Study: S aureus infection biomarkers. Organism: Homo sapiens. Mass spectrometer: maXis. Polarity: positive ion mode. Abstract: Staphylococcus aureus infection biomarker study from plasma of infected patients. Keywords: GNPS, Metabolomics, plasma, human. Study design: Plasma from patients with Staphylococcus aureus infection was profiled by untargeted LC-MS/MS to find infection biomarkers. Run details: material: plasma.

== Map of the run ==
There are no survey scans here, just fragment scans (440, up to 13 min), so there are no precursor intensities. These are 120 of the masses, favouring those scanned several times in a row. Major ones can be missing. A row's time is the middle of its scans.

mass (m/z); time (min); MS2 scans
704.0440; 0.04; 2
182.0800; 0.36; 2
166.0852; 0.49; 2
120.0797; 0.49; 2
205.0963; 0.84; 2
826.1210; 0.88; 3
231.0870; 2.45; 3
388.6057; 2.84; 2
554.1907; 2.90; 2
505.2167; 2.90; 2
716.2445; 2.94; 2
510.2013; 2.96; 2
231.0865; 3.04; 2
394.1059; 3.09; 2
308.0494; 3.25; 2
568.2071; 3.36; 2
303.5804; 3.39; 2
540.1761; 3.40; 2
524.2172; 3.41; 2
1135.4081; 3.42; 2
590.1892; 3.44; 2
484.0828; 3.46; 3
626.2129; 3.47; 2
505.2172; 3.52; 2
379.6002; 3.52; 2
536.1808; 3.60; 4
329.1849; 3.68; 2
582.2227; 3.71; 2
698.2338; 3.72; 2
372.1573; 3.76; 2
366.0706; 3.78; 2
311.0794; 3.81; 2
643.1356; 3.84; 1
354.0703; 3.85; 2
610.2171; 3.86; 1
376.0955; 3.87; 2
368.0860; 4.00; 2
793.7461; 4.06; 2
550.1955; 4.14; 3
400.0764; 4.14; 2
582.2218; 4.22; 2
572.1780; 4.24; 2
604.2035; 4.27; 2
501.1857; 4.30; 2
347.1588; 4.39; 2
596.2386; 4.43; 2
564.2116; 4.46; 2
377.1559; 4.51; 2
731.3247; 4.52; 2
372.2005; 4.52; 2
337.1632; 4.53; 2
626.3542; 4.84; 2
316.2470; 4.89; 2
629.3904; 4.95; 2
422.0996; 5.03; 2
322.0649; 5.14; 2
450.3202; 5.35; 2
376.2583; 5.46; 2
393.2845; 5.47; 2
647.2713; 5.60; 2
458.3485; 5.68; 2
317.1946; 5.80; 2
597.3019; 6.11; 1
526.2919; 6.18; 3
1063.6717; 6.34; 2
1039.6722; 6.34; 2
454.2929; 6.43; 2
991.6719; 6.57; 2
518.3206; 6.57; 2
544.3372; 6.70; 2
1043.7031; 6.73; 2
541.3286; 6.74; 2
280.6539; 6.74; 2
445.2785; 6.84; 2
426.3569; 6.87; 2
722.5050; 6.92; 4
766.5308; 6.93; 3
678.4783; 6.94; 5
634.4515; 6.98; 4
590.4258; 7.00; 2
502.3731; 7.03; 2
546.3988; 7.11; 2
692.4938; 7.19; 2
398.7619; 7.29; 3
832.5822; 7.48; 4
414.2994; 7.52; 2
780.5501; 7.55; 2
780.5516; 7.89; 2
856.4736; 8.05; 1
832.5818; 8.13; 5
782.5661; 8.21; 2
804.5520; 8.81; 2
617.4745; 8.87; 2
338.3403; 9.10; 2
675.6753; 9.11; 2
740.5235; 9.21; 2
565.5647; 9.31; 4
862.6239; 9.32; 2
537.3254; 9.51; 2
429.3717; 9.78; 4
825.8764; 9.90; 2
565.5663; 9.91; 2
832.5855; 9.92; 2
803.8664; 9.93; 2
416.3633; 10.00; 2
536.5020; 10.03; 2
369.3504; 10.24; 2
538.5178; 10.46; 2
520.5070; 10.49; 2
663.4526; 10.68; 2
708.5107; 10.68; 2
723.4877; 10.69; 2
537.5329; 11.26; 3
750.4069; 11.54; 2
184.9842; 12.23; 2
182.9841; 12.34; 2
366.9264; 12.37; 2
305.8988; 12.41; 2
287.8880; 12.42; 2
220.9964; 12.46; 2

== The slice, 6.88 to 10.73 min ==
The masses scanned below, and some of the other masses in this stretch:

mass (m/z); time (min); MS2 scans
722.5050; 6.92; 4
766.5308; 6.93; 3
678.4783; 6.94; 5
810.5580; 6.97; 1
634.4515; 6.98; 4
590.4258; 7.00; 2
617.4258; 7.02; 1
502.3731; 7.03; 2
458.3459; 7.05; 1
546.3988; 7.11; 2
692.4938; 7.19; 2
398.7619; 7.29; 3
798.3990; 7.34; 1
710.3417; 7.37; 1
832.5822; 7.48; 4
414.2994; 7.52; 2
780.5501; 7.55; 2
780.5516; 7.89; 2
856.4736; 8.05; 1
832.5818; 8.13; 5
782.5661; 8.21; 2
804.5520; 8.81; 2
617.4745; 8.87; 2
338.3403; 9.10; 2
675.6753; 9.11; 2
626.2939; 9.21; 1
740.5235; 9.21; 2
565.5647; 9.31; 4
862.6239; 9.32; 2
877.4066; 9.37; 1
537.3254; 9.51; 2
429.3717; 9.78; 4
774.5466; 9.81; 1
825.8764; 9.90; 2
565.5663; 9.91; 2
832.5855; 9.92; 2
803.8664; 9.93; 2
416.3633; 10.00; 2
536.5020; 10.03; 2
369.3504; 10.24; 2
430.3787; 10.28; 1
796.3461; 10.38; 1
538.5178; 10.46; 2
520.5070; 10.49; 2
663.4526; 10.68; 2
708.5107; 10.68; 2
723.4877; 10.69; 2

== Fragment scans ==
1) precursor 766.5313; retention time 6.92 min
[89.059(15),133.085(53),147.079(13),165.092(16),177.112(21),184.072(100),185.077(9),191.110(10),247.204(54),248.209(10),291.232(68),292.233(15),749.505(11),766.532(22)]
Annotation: Precursor ion composition C43H77NO8P+; no structure assigned.

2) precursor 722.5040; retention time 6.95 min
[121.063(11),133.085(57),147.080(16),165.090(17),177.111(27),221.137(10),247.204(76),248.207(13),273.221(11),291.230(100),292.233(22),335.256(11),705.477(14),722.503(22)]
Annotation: Precursor loses NH3 to 705.477. [M+NH4]+ of C37H68O12; a weak lead is CCCCCCCCCc1ccc(OCCOCCOCCOCCOCCOCCOCCOCCOCCOCCOCCO)cc1 or something close to it.
Ranked candidates for C37H68O12 [M+NH4]+: CCCCCCCCCc1ccc(OCCOCCOCCOCCOCCOCCOCCOCCOCCOCCOCCO)cc1: 0.27; CCCCCCC(C)(C)c1ccc(OCCOCCOCCOCCOCCOCCOCCOCCOCCOCCOCCO)cc1: 0.14; CCC(C)CCC(CC)c1ccc(OCCOCCOCCOCCOCCOCCOCCOCCOCCOCCOCCO)cc1: 0.03; none of these: 0.56

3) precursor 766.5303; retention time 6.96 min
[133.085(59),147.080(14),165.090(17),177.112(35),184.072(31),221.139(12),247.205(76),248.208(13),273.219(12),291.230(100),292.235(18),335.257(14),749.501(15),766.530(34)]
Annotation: Precursor loses NH3 to 749.501.

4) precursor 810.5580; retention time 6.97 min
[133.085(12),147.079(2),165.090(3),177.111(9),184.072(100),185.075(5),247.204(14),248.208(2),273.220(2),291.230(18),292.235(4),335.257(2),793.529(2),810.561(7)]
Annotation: Tentative composition C45H81NO9P+.

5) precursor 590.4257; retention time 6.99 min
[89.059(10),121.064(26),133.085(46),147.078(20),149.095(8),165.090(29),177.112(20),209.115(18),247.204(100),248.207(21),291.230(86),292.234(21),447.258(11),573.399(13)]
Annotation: Precursor loses NH3 to 573.399. [M+NH4]+ of C31H56O9; a weak lead is CCCCCCCCCc1ccc(OCCOCCOCCOCCOCCOCCOCCOCCO)cc1 or something close to it. Likely class: Benzene and substituted derivatives.
Ranked candidates for C31H56O9 [M+NH4]+: CCCCCCC(C)(C)c1ccc(OCCOCCOCCOCCOCCOCCOCCOCCO)cc1: 0.19; CCCCCCCCCc1ccc(OCCOCCOCCOCCOCCOCCOCCOCCO)cc1: 0.19; none of these: 0.62

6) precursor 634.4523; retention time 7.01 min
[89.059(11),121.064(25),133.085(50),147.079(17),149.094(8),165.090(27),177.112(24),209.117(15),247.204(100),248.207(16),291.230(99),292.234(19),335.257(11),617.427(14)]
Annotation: Fragments: 291.230 C19H31O2+, 247.204 C17H27O+, 177.112 C8H17O4+, 165.090 C10H13O2+, 133.085 C6H13O3+, 121.064 C8H9O+. Level 3: C33H60O10 | [M+NH4]+ | Nonoxynol-9 or isomer | CCCCCCCCCc1ccc(OCCOCCOCCOCCOCCOCCOCCOCCOCCO)cc1

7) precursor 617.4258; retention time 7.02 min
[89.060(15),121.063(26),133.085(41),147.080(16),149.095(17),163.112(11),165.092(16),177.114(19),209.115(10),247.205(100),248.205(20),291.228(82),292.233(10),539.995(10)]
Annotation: Comes out with scan 6, and the two masses fit one molecule, C33H60O10, as [M+NH4]+ there and [M+H]+ here. Fragment formulas: 291.228 C19H31O2+, 247.205 C17H27O+. [M+H]+ of C33H60O10; best candidate, uncertain: Nonoxynol-9, CCCCCCCCCc1ccc(OCCOCCOCCOCCOCCOCCOCCOCCOCCO)cc1. Likely class: Phenol ethers.
Ranked candidates for C33H60O10 [M+H]+: Nonoxynol-9, CCCCCCCCCc1ccc(OCCOCCOCCOCCOCCOCCOCCOCCOCCO)cc1: 0.62; CCC(C)CCC(CC)c1ccc(OCCOCCOCCOCCOCCOCCOCCOCCOCCO)cc1: 0.09; CCCCCCC(C)(C)c1ccc(OCCOCCOCCOCCOCCOCCOCCOCCOCCO)cc1: 0.05; CCC(C)CC(C)(CC)c1ccc(OCCOCCOCCOCCOCCOCCOCCOCCOCCO)cc1: 0.04; CCCCCCCCCc1ccccc1OCCOCCOCCOCCOCCOCCOCCOCCOCCO: 0.04; none of these: 0.16

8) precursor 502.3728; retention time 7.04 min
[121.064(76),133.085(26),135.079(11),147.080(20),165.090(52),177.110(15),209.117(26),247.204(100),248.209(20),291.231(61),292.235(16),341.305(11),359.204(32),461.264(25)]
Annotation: [M+NH4]+ of C27H48O7; a weak lead is CCCCCCCCCc1ccc(OCCOCCOCCOCCOCCOCCO)cc1 or something close to it.
Ranked candidates for C27H48O7 [M+NH4]+: CCCCCCCCCc1ccc(OCCOCCOCCOCCOCCOCCO)cc1: 0.37; CCCCCCC(C)(C)c1ccc(OCCOCCOCCOCCOCCOCCO)cc1: 0.29; CCC(C)CCC(CC)c1ccc(OCCOCCOCCOCCOCCOCCO)cc1: 0.04; none of these: 0.30

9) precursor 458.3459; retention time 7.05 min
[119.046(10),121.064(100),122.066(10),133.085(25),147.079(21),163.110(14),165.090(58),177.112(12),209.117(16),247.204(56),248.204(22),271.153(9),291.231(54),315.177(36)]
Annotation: Assigned ions: 315.177 C16H27O6+, 247.204 C17H27O+, 165.090 C10H13O2+, 163.110 C11H15O+, 147.079 C10H11O+, 121.064 C8H9O+. [M+NH4]+ of C25H44O6; a weak lead is CCCCCCC(C)(C)c1ccc(OCCOCCOCCOCCOCCO)cc1 or something close to it. Likely class: Benzene and substituted derivatives.
Ranked candidates for C25H44O6 [M+NH4]+: CCCCCCC(C)(C)c1ccc(OCCOCCOCCOCCOCCO)cc1: 0.43; CCCCCCCCCc1ccc(OCCOCCOCCOCCOCCO)cc1: 0.11; CCCCCC(C)(CC)c1ccc(OCCOCCOCCOCCOCCO)cc1: 0.04; CCC(C)CCC(CC)c1ccc(OCCOCCOCCOCCOCCO)cc1: 0.04; none of these: 0.38

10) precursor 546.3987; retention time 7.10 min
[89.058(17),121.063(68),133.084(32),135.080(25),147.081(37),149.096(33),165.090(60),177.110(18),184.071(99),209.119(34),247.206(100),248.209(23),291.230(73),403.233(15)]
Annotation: By mass alone: 149.096 C10H13O+, 135.080 C9H11O+, 89.058 C4H9O2+. Often a marker: 89.058 (polyethylene glycol unit); isomers are possible.

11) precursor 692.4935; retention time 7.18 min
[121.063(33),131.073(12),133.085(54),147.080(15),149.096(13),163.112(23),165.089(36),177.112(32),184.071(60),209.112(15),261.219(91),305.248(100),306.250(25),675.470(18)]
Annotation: By mass alone: 163.112 C11H15O+, 149.096 C10H13O+.

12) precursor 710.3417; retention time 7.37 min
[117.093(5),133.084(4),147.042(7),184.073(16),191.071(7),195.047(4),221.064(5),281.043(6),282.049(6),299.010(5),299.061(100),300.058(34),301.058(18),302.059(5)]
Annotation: Likely siloxane background ion.

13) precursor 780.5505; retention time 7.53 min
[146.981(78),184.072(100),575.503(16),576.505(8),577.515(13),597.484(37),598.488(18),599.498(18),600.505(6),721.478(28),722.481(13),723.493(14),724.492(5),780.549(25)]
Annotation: The ion is C42H80NNaO8P+.

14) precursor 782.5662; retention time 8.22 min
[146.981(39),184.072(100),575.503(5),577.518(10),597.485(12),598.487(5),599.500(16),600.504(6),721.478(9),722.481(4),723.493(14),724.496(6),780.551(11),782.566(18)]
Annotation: Assigned product ions: 723.493 C39H73NaO8P+, 577.518 C37H69O4+, 146.981 C2H5NaO4P+. The ion is C42H82NNaO8P+. Likely class: Glycerophospholipids.

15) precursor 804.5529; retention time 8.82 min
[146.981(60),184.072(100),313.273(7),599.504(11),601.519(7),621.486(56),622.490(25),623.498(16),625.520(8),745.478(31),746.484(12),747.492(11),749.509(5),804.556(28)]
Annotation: The ion is C44H80NNaO8P+. Likely class: Glycerophospholipids.

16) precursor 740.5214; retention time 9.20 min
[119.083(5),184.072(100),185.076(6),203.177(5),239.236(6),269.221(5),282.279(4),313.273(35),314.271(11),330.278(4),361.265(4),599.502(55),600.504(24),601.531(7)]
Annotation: The ion is C41H75NO8P+. Likely class: Glycerophospholipids.

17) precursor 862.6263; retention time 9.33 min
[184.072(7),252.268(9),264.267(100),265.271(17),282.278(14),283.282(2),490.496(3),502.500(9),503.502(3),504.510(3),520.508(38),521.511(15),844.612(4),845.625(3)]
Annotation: Diagnostic: 264.267 d18:1 sphingoid base. C46H87NO13, seen as [M+H]+: Hex2Cer 18:1;O2/16:0. Class: dihexosylceramide.

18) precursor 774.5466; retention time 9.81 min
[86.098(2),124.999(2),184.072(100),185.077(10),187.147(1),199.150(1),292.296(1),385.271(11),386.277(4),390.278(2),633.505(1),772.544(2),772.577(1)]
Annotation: Tentative composition C45H77NO7P+.

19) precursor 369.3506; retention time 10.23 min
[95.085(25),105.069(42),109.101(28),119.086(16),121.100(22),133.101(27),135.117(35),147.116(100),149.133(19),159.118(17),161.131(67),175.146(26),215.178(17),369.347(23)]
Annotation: The ion is C27H45+. Likely class: Steroids and steroid derivatives.

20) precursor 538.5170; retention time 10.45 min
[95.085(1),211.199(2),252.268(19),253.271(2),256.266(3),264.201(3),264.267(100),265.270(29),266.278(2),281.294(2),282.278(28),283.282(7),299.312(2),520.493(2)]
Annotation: Fragment formulas: 282.278 C18H36NO+, 264.267 C18H34N+, 252.268 C17H34N+. [M+H]+ of Cer 18:1;O2/16:0, C34H67NO3 (rule-based lipid annotation).

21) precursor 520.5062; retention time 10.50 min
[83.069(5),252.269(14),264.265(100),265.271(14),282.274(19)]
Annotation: Elutes with scan 20, and together they fit one molecule, C34H67NO3, as [M+H]+ there and [M+H-H2O]+ here. ceramide; Cer 18:1;O2/16:0; C34H67NO3; [M+H-H2O]+.

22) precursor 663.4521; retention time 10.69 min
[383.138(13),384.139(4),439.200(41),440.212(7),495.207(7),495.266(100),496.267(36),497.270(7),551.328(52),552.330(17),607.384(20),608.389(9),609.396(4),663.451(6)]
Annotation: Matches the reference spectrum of Tris(2,4-di-tert-butylphenyl)phosphate. Formula C42H63O4P, ion [M+H]+, structure CC(C)(C)c1ccc(OP(=O)(Oc2ccc(C(C)(C)C)cc2C(C)(C)C)Oc2ccc(C(C)(C)C)cc2C(C)(C)C)c(C(C)(C)C)c1.

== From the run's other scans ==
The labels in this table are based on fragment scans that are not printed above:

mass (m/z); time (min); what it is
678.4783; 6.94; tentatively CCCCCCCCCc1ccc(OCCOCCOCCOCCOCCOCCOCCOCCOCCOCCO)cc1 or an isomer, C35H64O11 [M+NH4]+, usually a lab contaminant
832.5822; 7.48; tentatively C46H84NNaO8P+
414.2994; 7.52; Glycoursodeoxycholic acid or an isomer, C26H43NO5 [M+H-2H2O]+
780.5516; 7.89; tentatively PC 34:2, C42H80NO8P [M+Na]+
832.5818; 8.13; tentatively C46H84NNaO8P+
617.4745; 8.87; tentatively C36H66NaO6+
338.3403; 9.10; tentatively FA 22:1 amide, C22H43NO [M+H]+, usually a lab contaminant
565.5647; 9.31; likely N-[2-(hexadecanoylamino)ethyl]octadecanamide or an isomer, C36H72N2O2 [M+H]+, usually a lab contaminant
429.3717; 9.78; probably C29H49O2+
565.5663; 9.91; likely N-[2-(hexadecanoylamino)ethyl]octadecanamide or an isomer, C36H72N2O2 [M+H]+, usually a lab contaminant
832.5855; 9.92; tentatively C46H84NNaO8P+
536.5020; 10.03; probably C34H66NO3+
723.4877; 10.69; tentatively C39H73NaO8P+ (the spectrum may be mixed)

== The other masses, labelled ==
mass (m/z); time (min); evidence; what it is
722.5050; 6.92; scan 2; tentatively CCCCCCCCCc1ccc(OCCOCCOCCOCCOCCOCCOCCOCCOCCOCCOCCO)cc1 or an isomer, C37H68O12 [M+NH4]+, usually a lab contaminant
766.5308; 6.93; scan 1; C43H77NO8P+, in a PEG-type series, so probably a contaminant
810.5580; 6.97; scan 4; tentatively C45H81NO9P+, in a PEG-type series, so probably a contaminant
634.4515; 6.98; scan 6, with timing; probably [M+NH4]+ of the molecule that gives 617.4258 (tentatively Nonoxynol-9), usually a lab contaminant
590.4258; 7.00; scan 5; tentatively CCCCCCCCCc1ccc(OCCOCCOCCOCCOCCOCCOCCOCCO)cc1 or an isomer, C31H56O9 [M+NH4]+, usually a lab contaminant
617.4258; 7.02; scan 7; tentatively Nonoxynol-9, C33H60O10 [M+H]+, usually a lab contaminant
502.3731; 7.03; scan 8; tentatively CCCCCCCCCc1ccc(OCCOCCOCCOCCOCCOCCO)cc1 or an isomer, C27H48O7 [M+NH4]+, usually a lab contaminant
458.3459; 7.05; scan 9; tentatively CCCCCCC(C)(C)c1ccc(OCCOCCOCCOCCOCCO)cc1 or an isomer, C25H44O6 [M+NH4]+, usually a lab contaminant
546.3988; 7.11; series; probably an ethoxylated polymer, in a series 44.026 Da apart in neutral mass
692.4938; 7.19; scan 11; unlabelled
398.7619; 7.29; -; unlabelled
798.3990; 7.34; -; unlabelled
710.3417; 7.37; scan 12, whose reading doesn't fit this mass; unlabelled
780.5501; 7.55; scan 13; C42H80NNaO8P+
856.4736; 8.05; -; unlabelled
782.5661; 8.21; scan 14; C42H82NNaO8P+
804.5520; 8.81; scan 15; C44H80NNaO8P+
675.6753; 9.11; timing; probably [2M+H]+ of the molecule that gives 338.3403 (tentatively FA 22:1 amide), usually a lab contaminant
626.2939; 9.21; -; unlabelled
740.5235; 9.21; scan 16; C41H75NO8P+
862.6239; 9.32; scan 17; putatively Hex2Cer 18:1;O2/16:0, C46H87NO13 [M+H]+
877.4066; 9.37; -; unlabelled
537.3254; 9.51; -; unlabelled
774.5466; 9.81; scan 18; tentatively C45H77NO7P+
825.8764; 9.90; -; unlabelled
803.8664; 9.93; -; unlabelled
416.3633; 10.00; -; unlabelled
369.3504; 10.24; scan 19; C27H45+
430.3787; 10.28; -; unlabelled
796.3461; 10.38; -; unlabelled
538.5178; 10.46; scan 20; Cer 18:1;O2/16:0, C34H67NO3 [M+H]+
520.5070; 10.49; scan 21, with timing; probably [M+H-H2O]+ of the molecule that gives 538.5178 (Cer 18:1;O2/16:0)
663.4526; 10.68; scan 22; putatively Tris(2,4-di-tert-butylphenyl)phosphate, C42H63O4P [M+H]+, usually a lab contaminant
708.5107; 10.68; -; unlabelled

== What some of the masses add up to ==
- At 7.02 min, 2 masses probably come from one molecule, tentatively Nonoxynol-9 (C33H60O10), usually a lab contaminant: 617.4258 [M+H]+ and 634.4515 [M+NH4]+.
- At 9.10 min, 2 masses probably come from one molecule, tentatively FA 22:1 amide (C22H43NO), usually a lab contaminant: 338.3403 [M+H]+ and 675.6753 [2M+H]+.
- At 10.46 min, 2 masses probably come from one molecule, Cer 18:1;O2/16:0 (C34H67NO3): 538.5178 [M+H]+ and 520.5070 [M+H-H2O]+.